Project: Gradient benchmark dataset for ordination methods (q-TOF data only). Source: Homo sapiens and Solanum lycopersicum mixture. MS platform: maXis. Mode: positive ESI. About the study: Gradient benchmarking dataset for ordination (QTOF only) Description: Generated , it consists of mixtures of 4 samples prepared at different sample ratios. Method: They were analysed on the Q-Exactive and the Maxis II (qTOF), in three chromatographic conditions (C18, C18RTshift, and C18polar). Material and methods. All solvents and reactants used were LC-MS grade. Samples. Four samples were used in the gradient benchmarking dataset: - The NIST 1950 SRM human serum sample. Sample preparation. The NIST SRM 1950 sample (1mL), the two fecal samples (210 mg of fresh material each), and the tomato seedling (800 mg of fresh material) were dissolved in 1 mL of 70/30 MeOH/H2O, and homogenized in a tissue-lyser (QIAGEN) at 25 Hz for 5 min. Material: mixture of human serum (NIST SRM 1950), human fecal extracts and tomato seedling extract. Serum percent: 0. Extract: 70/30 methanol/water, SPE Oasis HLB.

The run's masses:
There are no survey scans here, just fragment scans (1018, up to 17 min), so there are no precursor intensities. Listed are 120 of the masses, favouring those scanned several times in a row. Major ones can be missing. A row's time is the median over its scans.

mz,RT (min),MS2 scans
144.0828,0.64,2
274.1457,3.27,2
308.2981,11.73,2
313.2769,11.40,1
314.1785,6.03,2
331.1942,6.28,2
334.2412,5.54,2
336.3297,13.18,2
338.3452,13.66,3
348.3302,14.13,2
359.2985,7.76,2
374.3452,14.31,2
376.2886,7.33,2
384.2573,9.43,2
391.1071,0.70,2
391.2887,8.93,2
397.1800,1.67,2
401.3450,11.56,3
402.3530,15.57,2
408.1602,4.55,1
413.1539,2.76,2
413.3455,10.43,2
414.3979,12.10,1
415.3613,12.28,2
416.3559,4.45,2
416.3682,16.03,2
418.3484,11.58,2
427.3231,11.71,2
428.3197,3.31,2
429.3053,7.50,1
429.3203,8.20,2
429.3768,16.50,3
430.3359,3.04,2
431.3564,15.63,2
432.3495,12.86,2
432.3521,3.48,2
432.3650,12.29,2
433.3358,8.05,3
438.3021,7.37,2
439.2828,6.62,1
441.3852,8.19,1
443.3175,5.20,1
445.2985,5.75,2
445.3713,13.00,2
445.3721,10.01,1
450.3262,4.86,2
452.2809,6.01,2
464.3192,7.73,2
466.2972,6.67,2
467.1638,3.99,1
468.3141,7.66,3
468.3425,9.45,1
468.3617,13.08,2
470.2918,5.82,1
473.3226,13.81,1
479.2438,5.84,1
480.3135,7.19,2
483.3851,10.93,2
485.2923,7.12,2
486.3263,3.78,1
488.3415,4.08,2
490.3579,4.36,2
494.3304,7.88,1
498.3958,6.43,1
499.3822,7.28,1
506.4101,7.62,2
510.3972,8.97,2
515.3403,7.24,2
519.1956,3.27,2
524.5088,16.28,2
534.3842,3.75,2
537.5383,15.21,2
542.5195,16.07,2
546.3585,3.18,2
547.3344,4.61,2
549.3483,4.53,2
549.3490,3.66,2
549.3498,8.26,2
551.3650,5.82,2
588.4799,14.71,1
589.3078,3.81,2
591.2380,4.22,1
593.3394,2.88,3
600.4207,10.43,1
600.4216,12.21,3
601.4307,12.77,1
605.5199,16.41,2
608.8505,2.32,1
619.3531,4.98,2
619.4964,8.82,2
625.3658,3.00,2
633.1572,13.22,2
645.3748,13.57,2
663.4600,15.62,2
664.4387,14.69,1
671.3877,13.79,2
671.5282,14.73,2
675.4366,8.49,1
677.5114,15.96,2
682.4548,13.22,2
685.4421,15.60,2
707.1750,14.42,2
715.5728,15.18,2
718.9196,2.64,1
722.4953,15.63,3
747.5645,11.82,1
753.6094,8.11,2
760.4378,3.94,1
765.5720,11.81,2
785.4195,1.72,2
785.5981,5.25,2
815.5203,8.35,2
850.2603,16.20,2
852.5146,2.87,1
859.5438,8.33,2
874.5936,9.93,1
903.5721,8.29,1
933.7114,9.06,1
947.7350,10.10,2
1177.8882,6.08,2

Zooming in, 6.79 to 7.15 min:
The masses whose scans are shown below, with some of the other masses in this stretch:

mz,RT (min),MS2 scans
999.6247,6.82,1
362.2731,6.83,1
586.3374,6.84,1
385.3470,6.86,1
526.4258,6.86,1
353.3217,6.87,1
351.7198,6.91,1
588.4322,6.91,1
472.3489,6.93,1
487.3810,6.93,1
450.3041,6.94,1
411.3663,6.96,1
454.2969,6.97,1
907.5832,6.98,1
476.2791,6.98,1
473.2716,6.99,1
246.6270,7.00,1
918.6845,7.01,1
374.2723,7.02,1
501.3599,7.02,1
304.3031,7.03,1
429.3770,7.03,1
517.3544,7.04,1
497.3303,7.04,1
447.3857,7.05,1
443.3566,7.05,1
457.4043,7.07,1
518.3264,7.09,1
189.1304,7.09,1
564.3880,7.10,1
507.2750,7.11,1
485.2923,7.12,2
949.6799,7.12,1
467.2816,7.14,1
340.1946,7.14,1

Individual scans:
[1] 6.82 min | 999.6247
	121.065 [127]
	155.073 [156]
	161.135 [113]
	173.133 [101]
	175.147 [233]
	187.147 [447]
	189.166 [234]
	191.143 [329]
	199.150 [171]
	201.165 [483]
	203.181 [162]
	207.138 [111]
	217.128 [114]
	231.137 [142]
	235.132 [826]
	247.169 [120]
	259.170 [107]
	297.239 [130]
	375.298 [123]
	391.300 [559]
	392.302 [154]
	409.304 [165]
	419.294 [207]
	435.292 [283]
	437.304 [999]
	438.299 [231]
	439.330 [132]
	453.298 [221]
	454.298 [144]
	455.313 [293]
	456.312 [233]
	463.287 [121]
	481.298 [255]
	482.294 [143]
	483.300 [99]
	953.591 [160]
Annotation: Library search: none. Formula: undetermined. Fragments with one fitting formula: 173.133 C13H17+.

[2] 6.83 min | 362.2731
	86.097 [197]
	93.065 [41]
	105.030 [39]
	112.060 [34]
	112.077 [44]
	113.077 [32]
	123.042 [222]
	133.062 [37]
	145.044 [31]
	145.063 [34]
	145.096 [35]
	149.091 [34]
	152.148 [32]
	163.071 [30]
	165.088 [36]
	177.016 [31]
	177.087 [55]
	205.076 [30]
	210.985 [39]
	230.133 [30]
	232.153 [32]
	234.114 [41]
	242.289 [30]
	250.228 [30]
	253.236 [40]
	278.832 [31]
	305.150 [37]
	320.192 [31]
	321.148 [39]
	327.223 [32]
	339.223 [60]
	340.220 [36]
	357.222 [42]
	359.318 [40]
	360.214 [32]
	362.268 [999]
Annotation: Tentative composition C22H36NO3+. This scan alone may not settle the call.

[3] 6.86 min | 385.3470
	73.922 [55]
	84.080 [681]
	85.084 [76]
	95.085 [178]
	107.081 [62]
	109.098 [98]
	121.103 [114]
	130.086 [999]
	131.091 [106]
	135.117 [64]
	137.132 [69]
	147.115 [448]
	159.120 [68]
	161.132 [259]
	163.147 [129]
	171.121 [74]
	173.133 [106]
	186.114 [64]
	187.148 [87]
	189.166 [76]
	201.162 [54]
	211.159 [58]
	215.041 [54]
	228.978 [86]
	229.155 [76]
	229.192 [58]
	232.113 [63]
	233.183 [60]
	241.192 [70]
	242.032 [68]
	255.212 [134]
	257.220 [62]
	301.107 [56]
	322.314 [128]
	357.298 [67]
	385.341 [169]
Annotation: Tentative composition C22H45N2O3+.

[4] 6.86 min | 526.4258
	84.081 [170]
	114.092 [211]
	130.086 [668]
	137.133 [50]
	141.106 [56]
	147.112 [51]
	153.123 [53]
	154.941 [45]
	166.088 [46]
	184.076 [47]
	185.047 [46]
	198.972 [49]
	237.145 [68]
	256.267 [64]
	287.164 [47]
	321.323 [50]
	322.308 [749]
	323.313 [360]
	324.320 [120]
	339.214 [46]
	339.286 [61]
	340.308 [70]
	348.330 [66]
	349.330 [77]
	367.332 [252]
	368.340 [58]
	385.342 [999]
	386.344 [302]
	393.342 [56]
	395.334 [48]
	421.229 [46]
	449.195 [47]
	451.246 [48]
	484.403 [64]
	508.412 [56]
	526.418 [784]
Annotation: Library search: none. Formula: undetermined. Fragments with one fitting formula: 114.092 C6H12NO+, 84.081 C5H10N+.

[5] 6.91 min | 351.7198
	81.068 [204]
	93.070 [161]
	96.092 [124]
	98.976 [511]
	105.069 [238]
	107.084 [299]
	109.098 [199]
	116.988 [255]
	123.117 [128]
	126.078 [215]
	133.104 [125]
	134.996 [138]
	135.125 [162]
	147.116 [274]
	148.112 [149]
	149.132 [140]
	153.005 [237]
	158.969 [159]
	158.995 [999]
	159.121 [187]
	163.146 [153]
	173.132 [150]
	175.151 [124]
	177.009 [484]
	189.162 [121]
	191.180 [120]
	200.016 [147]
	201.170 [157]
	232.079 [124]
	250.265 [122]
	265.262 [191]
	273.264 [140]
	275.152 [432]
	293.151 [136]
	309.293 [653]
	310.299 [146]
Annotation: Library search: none. Formula: undetermined. Fragments with one fitting formula: 149.132 C11H17+, 148.112 C10H14N+, 123.117 C9H15+, 93.070 C7H9+.

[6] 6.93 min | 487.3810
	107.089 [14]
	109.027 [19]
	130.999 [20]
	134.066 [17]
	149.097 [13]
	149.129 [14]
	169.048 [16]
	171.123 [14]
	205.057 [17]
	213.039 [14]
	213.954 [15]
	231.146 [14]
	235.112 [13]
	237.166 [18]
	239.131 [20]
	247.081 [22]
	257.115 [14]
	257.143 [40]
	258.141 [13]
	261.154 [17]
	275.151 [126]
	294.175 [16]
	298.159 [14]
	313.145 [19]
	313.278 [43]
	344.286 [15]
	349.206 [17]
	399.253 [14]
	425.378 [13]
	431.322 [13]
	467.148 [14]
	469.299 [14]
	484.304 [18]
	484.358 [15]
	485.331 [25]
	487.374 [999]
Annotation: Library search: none. Formula: undetermined. Fragments with one fitting formula: 149.129 C6H17N2O2+, 149.097 C10H13O+.

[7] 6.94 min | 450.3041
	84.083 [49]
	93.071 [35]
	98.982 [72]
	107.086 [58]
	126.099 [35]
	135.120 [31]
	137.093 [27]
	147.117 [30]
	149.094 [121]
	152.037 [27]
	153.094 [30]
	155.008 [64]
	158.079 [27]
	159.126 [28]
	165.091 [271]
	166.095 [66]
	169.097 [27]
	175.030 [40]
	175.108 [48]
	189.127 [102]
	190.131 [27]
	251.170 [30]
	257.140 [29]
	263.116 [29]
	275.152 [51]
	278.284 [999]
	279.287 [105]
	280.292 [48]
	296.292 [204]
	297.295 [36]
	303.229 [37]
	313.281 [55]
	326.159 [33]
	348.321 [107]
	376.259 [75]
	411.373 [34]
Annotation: Tentative composition C22H45NO6P+. This scan alone may not settle the call. Estimated probability 0.72.

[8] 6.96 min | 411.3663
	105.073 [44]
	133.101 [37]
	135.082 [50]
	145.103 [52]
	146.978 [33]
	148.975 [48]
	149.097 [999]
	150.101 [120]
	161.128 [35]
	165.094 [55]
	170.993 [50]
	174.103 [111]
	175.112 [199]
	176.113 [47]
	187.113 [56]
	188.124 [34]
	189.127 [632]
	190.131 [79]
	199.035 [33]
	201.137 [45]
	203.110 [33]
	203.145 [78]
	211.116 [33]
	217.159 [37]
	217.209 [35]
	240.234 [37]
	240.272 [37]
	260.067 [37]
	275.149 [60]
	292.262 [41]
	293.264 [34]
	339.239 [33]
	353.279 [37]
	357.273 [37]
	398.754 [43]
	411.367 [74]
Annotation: Tentative composition C29H47O+. Estimated probability 0.57.
Chance of each structure for C29H46O [M+H]+: CC(C)=CCCC(C)CCCC(C)=CCCC1(C)CCc2cc(C)c(C)c(C)c2O1, p=19% | CC(C)CCCC(C)C1CCC2C3CCC4=CC(=O)C5(CC5)CC4(C)C3CCC12C, p=4% | none of these, p=77%

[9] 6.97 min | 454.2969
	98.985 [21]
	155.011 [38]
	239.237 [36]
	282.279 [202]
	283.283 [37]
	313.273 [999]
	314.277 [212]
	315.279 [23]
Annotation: [M+H]+ of LPE 16:0, C21H44NO7P (rule-based lipid annotation).

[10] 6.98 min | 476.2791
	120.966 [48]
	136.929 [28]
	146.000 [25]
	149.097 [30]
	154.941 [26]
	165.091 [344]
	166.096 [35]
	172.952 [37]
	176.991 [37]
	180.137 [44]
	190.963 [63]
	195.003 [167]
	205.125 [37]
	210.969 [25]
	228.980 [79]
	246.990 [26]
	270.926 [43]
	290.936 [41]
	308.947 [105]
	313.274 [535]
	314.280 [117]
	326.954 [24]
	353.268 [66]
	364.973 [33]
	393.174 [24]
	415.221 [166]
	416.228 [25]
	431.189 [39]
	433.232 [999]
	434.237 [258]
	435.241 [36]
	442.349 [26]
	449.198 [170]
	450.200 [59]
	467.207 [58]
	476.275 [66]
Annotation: Elutes with scan 9, and together they fit one molecule, C21H44NO7P, as [M+H]+ there and [M+Na]+ here. Assigned ions: 433.232 C19H39NaO7P+, 313.274 C19H37O3+, 195.003 C3H9NaO6P+, 165.091 C10H13O2+. A weak lead: LPE 16:0, C21H44NO7P, [M+Na]+. Estimated probability 0.57.

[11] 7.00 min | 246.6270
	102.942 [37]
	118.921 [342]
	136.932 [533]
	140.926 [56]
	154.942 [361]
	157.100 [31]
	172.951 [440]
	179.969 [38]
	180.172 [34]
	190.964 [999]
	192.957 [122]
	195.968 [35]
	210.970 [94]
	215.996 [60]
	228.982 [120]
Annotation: Likely inorganic or metal-containing ion. Estimated probability 0.80.

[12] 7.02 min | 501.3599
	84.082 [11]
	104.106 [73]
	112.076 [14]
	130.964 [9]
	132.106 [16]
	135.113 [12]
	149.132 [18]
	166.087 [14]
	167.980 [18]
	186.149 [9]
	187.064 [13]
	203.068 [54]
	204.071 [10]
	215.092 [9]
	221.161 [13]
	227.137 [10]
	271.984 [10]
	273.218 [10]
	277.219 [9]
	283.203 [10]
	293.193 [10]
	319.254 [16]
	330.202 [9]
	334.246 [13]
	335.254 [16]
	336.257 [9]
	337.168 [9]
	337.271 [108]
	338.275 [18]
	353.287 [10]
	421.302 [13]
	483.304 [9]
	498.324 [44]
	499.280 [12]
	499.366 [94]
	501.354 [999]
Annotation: Tentative composition C29H50NaO5+. This ion alone may not settle the call.

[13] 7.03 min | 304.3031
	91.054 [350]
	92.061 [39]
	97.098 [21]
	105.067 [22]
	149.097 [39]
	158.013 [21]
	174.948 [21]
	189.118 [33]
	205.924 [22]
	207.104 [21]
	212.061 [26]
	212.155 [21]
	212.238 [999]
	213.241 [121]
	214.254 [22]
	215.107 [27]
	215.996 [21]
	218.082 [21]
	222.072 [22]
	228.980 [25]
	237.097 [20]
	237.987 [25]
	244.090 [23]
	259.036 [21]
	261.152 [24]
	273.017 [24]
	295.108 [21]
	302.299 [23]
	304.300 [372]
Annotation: Ion formula C21H38N+; adduct and structure open. This scan alone may not settle the call. Estimated probability 0.97.

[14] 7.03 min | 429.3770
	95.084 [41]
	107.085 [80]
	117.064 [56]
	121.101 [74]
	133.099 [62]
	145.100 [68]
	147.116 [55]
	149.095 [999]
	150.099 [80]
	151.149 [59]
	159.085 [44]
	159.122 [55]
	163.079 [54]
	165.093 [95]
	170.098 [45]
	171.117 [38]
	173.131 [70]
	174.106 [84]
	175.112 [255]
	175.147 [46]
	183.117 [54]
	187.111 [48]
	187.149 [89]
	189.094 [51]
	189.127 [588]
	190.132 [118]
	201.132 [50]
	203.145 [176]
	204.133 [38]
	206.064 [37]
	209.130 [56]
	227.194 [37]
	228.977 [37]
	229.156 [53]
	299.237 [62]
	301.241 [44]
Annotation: Assigned product ions: 189.127 C13H17O+, 175.112 C12H15O+. Tentative composition C29H49O2+.

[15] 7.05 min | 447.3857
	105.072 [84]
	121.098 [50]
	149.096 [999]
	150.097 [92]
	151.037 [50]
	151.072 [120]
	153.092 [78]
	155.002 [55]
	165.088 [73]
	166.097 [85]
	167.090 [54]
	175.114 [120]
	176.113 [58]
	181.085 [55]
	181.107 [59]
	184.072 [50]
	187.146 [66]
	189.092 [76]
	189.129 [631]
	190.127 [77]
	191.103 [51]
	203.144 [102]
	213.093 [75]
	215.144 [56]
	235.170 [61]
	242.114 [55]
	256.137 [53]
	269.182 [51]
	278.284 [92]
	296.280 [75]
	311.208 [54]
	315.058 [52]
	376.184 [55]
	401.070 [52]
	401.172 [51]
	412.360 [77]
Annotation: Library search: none. Formula candidates: C29H51O3+ 0.37. Fragments with one fitting formula: 166.097 C8H12N3O+, 153.092 C9H13O2+, 149.096 C10H13O+.

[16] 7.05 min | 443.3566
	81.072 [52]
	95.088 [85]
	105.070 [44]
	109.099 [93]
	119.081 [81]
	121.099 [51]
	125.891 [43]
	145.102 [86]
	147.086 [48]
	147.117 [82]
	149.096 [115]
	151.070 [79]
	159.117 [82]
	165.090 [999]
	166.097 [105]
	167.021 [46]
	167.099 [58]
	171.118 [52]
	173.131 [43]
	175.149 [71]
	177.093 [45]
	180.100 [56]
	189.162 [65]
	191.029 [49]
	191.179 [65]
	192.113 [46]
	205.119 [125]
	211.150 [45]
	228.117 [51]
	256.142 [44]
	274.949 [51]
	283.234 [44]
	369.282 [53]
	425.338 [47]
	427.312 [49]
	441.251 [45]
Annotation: Fragments: 149.096 C10H13O+, 145.102 C11H13+. Ion formula C29H47O3+; adduct and structure open.

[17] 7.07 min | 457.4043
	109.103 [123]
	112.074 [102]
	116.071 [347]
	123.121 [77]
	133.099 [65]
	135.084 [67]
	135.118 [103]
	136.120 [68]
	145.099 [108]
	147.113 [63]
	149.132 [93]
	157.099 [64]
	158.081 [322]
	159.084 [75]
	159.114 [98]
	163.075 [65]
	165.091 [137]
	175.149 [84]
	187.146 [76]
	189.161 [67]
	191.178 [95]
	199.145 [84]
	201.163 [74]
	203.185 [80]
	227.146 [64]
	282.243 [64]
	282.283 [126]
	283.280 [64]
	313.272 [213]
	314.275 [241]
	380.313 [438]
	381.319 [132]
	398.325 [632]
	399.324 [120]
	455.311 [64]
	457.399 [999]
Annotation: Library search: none. Formula: undetermined. Fragments with one fitting formula: 159.114 C7H15N2O2+, 149.132 C11H17+, 147.113 C6H15N2O2+, 116.071 C5H10NO2+.

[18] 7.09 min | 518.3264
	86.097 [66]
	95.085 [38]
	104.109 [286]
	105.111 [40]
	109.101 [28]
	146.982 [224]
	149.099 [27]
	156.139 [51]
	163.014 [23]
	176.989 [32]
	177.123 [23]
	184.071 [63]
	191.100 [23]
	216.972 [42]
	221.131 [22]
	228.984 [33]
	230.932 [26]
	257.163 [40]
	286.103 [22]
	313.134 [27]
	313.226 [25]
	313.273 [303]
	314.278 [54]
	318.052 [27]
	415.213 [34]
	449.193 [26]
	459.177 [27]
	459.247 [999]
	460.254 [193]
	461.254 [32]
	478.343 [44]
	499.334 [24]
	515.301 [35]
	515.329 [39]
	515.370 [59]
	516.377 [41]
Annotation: A weak lead: LPC 16:0, C24H50NO7P, [M+Na]+. This scan alone may not settle the call. Estimated probability 0.56.

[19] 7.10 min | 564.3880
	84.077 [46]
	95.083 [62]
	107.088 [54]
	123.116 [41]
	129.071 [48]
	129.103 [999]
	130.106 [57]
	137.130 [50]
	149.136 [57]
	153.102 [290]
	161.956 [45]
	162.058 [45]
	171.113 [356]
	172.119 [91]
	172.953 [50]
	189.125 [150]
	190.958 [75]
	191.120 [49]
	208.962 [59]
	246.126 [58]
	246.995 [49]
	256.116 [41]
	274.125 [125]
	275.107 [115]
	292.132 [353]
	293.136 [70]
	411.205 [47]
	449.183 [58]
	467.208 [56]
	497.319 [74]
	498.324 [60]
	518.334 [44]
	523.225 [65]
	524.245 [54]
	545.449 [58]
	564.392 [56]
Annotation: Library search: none. Formula: undetermined. Fragments with one fitting formula: 172.119 C6H14N5O+, 129.103 C6H13N2O+.

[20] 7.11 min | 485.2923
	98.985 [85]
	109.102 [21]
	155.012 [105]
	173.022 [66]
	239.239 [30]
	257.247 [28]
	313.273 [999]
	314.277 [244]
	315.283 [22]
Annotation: Fragments: 313.273 C19H37O3+, 173.022 C3H10O6P+, 155.012 C3H8O5P+, 98.985 H4O4P+. [M+H]+ of LPG 16:0, C22H45O9P. Estimated probability 0.99.

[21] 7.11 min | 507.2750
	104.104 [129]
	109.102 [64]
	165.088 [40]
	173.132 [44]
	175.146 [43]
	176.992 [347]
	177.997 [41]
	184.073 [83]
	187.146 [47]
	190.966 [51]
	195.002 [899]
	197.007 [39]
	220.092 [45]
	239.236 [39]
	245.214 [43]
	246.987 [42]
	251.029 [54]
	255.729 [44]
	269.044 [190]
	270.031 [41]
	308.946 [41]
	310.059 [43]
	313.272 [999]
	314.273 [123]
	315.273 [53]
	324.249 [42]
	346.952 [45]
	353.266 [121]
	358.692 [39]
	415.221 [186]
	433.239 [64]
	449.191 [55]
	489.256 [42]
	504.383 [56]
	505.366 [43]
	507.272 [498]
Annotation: Appears at about the same time as scan 20, and together they fit one molecule, C22H45O9P, as [M+H]+ there and [M+Na]+ here. That would make the ion C22H45NaO9P+.

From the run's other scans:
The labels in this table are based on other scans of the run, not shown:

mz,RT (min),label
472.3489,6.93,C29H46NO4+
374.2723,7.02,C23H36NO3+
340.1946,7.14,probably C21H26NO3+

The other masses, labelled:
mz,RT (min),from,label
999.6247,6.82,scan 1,not assigned
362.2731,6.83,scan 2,tentatively C22H36NO3+
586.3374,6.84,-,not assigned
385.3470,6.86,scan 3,tentatively C22H45N2O3+
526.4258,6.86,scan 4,not assigned
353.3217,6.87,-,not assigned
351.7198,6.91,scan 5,not assigned
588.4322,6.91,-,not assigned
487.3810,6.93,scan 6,not assigned
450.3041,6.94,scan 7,tentatively C22H45NO6P+
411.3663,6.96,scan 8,tentatively C29H47O+
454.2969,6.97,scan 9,"LPE 16:0, C21H44NO7P [M+H]+"
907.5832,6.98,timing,probably [2M+H]+ of the molecule that gives 454.2969 (LPE 16:0)
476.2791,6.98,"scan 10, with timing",probably [M+Na]+ of the molecule that gives 454.2969 (LPE 16:0)
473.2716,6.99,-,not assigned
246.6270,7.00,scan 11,probably an inorganic or metal-containing ion
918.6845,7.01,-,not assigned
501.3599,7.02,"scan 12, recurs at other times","tentatively C29H50NaO5+ (perhaps background, or a peak's tail)"
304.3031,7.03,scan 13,probably C21H38N+
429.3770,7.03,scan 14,tentatively C29H49O2+
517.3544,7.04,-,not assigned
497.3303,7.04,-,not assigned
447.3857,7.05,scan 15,not assigned
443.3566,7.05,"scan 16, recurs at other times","probably C29H47O3+ (perhaps background, or a peak's tail)"
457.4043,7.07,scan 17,not assigned
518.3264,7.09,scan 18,"tentatively LPC 16:0, C24H50NO7P [M+Na]+"
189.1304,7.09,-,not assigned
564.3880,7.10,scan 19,not assigned
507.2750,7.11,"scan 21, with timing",probably [M+Na]+ of the molecule that gives 485.2923 (LPG 16:0)
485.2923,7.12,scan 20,"LPG 16:0, C22H45O9P [M+H]+"
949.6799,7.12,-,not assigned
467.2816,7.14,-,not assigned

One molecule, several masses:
- At 6.97 min, 3 masses probably come from one molecule, LPE 16:0 (C21H44NO7P): 454.2969 [M+H]+, 476.2791 [M+Na]+ and 907.5832 [2M+H]+.
- At 7.12 min, 2 masses probably come from one molecule, LPG 16:0 (C22H45O9P): 485.2923 [M+H]+ and 507.2750 [M+Na]+.